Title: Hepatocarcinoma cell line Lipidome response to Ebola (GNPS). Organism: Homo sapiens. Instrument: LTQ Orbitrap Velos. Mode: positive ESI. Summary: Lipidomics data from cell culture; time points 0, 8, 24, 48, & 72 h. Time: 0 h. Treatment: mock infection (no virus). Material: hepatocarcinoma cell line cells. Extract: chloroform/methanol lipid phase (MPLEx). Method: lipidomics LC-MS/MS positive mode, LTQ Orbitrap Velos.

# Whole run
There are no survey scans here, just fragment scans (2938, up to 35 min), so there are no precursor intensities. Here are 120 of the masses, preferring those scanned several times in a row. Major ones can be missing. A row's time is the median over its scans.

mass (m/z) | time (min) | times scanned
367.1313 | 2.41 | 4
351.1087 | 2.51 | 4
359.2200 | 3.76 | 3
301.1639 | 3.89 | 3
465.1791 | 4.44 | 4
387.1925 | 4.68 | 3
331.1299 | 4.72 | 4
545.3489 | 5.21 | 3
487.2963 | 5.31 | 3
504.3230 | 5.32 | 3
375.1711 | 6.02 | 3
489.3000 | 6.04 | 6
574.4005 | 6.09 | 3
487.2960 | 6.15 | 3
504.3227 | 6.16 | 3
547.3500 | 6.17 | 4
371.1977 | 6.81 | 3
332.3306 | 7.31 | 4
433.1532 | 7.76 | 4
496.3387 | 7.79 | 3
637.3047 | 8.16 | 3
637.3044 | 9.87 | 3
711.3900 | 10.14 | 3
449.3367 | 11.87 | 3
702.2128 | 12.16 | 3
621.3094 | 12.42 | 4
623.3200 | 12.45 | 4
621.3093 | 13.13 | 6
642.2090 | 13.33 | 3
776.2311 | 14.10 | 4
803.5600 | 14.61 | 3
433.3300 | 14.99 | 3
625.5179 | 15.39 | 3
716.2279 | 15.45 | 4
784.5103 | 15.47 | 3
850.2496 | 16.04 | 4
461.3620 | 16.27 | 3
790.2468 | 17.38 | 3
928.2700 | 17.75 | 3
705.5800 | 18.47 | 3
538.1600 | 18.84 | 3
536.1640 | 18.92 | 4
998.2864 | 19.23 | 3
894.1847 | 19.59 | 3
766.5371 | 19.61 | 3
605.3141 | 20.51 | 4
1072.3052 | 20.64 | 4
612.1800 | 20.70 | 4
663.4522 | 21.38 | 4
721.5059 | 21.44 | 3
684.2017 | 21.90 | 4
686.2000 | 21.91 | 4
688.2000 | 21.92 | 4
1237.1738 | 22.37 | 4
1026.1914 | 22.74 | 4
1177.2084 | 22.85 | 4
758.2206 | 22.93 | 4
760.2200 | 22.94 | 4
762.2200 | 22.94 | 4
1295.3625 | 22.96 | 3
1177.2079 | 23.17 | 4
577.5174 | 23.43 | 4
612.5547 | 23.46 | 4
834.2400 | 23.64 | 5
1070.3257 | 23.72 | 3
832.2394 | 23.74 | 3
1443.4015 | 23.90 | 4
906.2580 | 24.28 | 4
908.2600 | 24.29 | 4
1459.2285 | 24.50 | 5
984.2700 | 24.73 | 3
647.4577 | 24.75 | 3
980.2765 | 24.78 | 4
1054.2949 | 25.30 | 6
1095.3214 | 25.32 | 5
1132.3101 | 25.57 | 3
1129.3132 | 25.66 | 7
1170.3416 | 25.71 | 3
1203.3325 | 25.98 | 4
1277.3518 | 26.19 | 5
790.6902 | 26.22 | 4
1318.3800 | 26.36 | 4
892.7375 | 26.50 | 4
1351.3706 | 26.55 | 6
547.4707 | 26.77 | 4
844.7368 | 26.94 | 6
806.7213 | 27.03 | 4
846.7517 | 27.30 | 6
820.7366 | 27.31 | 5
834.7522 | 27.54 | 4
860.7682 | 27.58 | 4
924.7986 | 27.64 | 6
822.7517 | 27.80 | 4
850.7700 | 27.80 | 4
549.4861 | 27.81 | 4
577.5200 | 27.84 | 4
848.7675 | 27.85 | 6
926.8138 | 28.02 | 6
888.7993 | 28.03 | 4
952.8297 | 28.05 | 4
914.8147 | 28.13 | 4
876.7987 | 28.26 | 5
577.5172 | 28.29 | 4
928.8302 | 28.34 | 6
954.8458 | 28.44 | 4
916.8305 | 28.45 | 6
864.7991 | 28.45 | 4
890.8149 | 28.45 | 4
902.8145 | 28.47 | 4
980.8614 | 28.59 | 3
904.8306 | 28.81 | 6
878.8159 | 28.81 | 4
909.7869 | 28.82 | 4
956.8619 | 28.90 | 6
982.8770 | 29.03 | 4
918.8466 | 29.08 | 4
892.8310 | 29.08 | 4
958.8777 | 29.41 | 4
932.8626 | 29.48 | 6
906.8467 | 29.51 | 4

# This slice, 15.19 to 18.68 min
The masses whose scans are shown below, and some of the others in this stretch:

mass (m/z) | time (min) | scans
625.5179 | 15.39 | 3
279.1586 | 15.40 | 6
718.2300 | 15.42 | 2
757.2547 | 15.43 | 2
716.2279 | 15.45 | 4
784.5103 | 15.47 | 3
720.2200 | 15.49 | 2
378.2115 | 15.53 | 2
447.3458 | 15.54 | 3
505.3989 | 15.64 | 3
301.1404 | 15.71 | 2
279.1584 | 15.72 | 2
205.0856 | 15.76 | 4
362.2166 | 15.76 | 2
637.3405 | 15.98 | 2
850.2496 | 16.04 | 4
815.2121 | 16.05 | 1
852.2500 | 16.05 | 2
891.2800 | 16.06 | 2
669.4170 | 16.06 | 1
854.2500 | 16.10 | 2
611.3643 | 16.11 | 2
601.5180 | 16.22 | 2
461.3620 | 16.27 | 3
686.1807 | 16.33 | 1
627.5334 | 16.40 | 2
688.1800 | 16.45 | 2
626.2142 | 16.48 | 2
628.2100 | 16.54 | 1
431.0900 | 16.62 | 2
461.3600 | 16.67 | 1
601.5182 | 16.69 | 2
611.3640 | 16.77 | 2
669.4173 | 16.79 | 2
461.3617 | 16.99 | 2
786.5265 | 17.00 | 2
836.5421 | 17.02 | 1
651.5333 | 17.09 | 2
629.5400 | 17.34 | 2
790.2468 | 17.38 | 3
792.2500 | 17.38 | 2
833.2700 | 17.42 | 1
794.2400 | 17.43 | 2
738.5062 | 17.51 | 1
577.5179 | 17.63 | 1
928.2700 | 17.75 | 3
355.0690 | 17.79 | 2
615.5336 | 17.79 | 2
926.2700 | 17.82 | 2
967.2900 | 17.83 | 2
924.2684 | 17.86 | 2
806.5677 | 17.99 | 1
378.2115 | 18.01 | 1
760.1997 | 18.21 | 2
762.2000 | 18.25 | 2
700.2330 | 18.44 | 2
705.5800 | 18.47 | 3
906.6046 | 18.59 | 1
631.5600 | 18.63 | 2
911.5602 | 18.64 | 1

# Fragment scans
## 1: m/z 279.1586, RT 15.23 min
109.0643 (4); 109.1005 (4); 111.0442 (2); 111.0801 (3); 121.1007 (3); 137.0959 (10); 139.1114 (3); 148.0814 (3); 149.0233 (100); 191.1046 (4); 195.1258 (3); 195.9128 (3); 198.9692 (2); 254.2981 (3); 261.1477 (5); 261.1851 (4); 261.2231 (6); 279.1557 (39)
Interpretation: C16H23O4+; most likely C16H22O4 as [M+H]+. No structure assigned.
Peak assignments: m/z 279.1557 C16H23O4+ (precursor); m/z 261.1477 C16H21O3+ (H2O lost); m/z 149.0233 C8H5O3+; m/z 137.0959 C9H13O+

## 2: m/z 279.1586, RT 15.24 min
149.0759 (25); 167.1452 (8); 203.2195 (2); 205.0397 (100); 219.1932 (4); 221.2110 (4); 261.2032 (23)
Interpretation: The ion is C16H23O4+. This scan alone may not settle the call. Some main peaks are unassigned, so the spectrum may be mixed.

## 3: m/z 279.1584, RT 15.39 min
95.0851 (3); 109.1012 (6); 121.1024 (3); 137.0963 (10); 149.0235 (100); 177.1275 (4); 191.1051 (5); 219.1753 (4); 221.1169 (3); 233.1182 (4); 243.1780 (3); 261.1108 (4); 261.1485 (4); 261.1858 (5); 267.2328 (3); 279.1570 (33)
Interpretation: C16H23O4+; most likely C16H22O4 as [M+H]+. No structure assigned.
Peak assignments: m/z 279.1570 C16H23O4+ (precursor); m/z 149.0235 C8H5O3+; m/z 137.0963 C9H13O+; m/z 109.1012 C8H13+

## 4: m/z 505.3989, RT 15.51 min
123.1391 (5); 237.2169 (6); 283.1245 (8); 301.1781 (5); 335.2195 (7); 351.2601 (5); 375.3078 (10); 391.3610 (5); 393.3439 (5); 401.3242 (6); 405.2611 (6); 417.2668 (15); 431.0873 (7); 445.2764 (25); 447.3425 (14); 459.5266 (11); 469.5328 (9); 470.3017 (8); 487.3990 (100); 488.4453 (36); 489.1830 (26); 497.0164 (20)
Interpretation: Ion formula probably C30H53N2O4+. This scan alone may not settle the call. Some main peaks are unassigned, so the spectrum may be mixed.

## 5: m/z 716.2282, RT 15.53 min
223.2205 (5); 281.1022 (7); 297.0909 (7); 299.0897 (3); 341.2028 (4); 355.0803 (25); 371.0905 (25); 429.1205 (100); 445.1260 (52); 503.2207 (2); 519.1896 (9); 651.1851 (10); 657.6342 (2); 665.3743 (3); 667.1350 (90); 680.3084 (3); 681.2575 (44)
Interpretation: Reads as siloxane background ion. This scan alone may not settle the call.

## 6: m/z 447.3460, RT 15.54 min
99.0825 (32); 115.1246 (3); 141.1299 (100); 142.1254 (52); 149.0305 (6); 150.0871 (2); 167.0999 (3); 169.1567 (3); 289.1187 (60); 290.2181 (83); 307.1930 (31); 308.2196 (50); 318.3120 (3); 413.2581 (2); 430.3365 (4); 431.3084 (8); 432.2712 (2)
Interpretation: Ion formula probably C28H47O4+. This scan alone may not settle the call. Some main peaks are unassigned, so the spectrum may be mixed.

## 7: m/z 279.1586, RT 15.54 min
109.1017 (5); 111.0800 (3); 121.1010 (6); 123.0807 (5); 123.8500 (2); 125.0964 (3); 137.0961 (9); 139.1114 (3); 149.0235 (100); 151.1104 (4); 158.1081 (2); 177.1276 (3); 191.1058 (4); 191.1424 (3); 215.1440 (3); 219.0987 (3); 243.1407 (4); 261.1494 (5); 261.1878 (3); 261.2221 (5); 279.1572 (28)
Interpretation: C16H23O4+; most likely C16H22O4 as [M+H]+. No structure assigned. Likely class: Benzene and substituted derivatives.
Peak assignments: m/z 279.1572 C16H23O4+ (precursor); m/z 261.1494 C16H21O3+ (H2O lost); m/z 149.0235 C8H5O3+; m/z 137.0961 C9H13O+; m/z 123.0807 C8H11O+; m/z 121.1010 C9H13+; m/z 109.1017 C8H13+

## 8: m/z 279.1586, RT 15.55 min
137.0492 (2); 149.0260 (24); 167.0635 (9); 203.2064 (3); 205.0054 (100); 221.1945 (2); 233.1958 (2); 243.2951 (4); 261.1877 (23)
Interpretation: The ion is C16H23O4+. This scan alone may not settle the call. Some main peaks are unassigned, so the spectrum may be mixed.

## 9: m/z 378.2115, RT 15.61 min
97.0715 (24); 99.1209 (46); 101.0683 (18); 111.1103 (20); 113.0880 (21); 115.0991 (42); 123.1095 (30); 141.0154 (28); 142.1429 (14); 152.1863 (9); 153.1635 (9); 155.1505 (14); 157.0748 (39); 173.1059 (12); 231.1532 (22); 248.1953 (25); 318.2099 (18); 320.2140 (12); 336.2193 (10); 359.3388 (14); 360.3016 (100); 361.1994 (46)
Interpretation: Small ions: 153.1635 C11H21+. No confident formula. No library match.

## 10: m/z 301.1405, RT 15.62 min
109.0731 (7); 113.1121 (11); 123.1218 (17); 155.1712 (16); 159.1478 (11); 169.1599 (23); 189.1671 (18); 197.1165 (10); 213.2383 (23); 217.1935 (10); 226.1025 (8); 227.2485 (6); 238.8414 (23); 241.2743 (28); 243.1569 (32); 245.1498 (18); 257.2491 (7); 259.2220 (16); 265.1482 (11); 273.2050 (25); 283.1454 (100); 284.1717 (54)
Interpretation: The ion is C16H22NaO4+. This ion alone may not settle the call. Some main peaks are unassigned, so the spectrum may be mixed.

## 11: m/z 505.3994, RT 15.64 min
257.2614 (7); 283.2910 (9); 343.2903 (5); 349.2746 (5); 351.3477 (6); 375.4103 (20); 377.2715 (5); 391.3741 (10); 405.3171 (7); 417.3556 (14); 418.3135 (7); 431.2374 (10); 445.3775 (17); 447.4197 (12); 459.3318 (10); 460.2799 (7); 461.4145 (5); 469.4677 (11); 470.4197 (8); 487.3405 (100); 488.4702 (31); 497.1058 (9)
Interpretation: Ion formula probably C30H53N2O4+. This scan alone may not settle the call. Some main peaks are unassigned, so the spectrum may be mixed.

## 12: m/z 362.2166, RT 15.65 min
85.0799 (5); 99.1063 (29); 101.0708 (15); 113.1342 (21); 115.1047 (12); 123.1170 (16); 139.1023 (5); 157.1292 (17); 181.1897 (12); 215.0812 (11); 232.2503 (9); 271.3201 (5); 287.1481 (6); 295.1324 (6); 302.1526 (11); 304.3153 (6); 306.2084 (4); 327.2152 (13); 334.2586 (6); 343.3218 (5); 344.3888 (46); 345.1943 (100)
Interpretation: The ion is C17H32NO7+. This scan alone may not settle the call. Some main peaks are unassigned, so the spectrum may be mixed.

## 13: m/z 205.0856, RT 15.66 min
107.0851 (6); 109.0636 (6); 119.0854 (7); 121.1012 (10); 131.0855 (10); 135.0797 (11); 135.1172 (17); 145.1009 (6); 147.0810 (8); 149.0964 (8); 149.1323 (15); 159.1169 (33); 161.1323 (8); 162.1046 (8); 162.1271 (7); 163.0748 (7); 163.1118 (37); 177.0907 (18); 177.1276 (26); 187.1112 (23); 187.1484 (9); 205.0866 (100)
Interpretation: Ion formula probably C12H13O3+. This scan alone may not settle the call.

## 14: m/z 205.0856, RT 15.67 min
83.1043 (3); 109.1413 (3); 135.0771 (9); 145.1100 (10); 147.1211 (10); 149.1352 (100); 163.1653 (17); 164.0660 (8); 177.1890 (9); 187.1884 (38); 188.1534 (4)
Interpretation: Ion formula probably C12H13O3+. This scan alone may not settle the call. Some main peaks are unassigned, so the spectrum may be mixed.

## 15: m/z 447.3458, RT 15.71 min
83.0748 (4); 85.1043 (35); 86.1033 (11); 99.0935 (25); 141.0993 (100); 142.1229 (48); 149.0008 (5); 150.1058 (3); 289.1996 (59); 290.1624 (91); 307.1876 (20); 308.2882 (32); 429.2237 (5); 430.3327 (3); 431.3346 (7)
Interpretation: Ion formula probably C28H47O4+. This scan alone may not settle the call. Some main peaks are unassigned, so the spectrum may be mixed.

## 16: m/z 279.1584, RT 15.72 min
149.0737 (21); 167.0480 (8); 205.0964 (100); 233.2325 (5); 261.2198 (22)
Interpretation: The ion is C16H23O4+. This scan alone may not settle the call. Some main peaks are unassigned, so the spectrum may be mixed.

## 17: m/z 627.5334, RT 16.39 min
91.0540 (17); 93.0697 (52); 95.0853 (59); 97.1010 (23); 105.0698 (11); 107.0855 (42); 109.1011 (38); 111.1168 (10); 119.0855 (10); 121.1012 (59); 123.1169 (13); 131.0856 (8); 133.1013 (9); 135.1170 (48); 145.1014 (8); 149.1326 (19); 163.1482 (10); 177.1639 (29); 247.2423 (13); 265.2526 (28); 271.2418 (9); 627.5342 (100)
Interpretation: C41H71O4+; most likely C41H72O5 as [M+H-H2O]+. No structure assigned. Likely class: Glycerolipids.
Peak assignments: m/z 627.5342 C41H71O4+ (precursor); m/z 271.2418 C20H31+; m/z 265.2526 C18H33O+; m/z 247.2423 C18H31+; m/z 177.1639 C13H21+; m/z 163.1482 C12H19+; m/z 149.1326 C11H17+; m/z 145.1014 C11H13+; m/z 135.1170 C10H15+; m/z 133.1013 C10H13+; m/z 131.0856 C10H11+; m/z 123.1169 C9H15+; m/z 121.1012 C9H13+; m/z 119.0855 C9H11+; m/z 111.1168 C8H15+; m/z 109.1011 C8H13+; m/z 107.0855 C8H11+; m/z 105.0698 C8H9+; m/z 97.1010 C7H13+; m/z 95.0853 C7H11+; m/z 93.0697 C7H9+; m/z 91.0540 C7H7+

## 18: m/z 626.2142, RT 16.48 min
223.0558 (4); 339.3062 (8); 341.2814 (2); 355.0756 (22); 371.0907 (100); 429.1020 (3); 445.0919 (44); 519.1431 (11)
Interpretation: Reads as siloxane background ion. This scan alone may not settle the call.

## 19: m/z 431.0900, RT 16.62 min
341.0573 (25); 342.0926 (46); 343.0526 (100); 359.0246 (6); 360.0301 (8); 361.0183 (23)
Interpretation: Ranked ion formulas (unconfirmed): C20H19N2O7S+, score 0.62. If right, neutral C20H18N2O7S, [M+H]+. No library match.

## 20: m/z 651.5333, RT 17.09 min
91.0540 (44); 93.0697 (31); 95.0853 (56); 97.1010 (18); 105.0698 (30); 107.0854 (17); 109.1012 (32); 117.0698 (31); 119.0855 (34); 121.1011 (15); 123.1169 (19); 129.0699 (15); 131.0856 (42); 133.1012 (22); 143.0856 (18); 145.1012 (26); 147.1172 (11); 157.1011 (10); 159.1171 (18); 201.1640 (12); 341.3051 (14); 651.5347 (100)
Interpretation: C43H71O4+; most likely C43H72O5 as [M+H-H2O]+. No structure assigned. Likely class: Glycerolipids.
Peak assignments: m/z 651.5347 C43H71O4+ (precursor); m/z 341.3051 C21H41O3+; m/z 201.1640 C15H21+; m/z 159.1171 C12H15+; m/z 157.1011 C12H13+; m/z 147.1172 C11H15+; m/z 145.1012 C11H13+; m/z 143.0856 C11H11+; m/z 133.1012 C10H13+; m/z 131.0856 C10H11+; m/z 129.0699 C10H9+; m/z 123.1169 C9H15+; m/z 121.1011 C9H13+; m/z 119.0855 C9H11+; m/z 117.0698 C9H9+; m/z 109.1012 C8H13+; m/z 107.0854 C8H11+; m/z 105.0698 C8H9+; m/z 97.1010 C7H13+; m/z 95.0853 C7H11+; m/z 93.0697 C7H9+; m/z 91.0540 C7H7+

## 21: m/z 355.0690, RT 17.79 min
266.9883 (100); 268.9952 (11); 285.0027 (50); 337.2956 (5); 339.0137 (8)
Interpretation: Reads as siloxane background ion. This scan alone may not settle the call.

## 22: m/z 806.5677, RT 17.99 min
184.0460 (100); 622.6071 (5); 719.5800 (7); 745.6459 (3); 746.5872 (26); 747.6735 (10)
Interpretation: Ion formula probably C46H81NO8P+. This scan alone may not settle the call.

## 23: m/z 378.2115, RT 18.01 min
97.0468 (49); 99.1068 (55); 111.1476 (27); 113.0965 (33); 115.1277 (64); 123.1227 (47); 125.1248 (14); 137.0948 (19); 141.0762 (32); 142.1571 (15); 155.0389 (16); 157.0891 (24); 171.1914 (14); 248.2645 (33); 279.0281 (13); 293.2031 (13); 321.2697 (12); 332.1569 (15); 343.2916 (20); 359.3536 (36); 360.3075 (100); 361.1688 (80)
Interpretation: Small ions: 113.0965 C7H13O+. No confident formula. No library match.

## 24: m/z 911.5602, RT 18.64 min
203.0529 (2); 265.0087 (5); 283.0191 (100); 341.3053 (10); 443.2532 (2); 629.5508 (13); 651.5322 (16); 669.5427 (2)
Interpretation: [M+Na]+ of PI 38:3, C47H85O13P.
Peak assignments: m/z 629.5508 C41H73O4+; m/z 341.3053 C21H41O3+; m/z 283.0191 C6H13NaO9P+; m/z 265.0087 C6H11NaO8P+

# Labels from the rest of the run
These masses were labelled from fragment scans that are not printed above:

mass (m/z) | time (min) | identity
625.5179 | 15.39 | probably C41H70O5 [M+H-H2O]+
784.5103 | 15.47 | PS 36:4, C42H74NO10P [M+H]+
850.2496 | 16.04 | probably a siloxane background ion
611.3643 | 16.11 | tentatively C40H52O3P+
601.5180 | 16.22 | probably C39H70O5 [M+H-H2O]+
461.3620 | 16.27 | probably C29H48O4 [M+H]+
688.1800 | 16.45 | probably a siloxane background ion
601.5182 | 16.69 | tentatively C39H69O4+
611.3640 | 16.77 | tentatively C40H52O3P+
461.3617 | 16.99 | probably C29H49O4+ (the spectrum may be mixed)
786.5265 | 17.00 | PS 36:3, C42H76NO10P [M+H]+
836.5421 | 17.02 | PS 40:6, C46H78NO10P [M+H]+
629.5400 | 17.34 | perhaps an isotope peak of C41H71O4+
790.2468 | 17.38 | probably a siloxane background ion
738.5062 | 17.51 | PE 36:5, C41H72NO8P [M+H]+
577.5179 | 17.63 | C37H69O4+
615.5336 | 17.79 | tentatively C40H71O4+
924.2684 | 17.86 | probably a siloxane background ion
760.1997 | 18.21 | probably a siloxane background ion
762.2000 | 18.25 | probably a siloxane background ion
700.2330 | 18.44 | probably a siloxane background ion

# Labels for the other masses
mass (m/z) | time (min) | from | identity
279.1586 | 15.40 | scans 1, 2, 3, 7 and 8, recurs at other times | probably C16H22O4 [M+H]+ (perhaps background, or a peak's tail)
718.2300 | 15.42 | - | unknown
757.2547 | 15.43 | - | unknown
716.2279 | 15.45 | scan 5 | probably a siloxane background ion
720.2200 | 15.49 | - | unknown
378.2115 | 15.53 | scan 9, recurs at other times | unknown (perhaps background, or a peak's tail)
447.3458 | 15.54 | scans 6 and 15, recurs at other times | tentatively C28H47O4+ (the spectrum may be mixed) (perhaps background, or a peak's tail)
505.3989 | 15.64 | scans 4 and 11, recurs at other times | tentatively C30H53N2O4+ (the spectrum may be mixed) (perhaps background, or a peak's tail)
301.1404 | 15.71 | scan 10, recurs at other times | probably C16H22NaO4+ (the spectrum may be mixed) (perhaps background, or a peak's tail)
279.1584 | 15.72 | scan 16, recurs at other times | probably C16H23O4+ (the spectrum may be mixed) (perhaps background, or a peak's tail)
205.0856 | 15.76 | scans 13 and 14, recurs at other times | tentatively C12H13O3+ (perhaps background, or a peak's tail)
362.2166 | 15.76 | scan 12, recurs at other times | probably C17H32NO7+ (the spectrum may be mixed) (perhaps background, or a peak's tail)
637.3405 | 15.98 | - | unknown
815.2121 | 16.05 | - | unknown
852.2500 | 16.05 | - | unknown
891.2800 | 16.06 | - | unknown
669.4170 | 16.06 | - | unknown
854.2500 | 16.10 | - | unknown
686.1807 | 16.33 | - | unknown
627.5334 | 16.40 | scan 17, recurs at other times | probably C41H72O5 [M+H-H2O]+ (perhaps background, or a peak's tail)
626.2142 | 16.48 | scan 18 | probably a siloxane background ion
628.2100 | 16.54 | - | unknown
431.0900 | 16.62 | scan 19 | unknown
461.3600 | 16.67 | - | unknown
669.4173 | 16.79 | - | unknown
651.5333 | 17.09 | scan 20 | probably C43H72O5 [M+H-H2O]+
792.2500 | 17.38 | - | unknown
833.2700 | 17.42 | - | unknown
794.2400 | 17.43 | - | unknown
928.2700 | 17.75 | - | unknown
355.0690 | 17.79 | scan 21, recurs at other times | probably a siloxane background ion (perhaps background, or a peak's tail)
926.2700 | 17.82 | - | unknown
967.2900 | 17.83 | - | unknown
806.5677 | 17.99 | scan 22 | tentatively C46H81NO8P+
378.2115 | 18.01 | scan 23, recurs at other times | unknown (perhaps background, or a peak's tail)
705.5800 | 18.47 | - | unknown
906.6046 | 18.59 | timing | probably [M+NH4]+ of the molecule that gives 911.5602 (PI 38:3)
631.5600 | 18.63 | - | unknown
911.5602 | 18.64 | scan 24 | PI 38:3, C47H85O13P [M+Na]+

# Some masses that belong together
- At 18.64 min, 2 masses probably come from one molecule, PI 38:3 (C47H85O13P): 911.5602 [M+Na]+ and 906.6046 [M+NH4]+.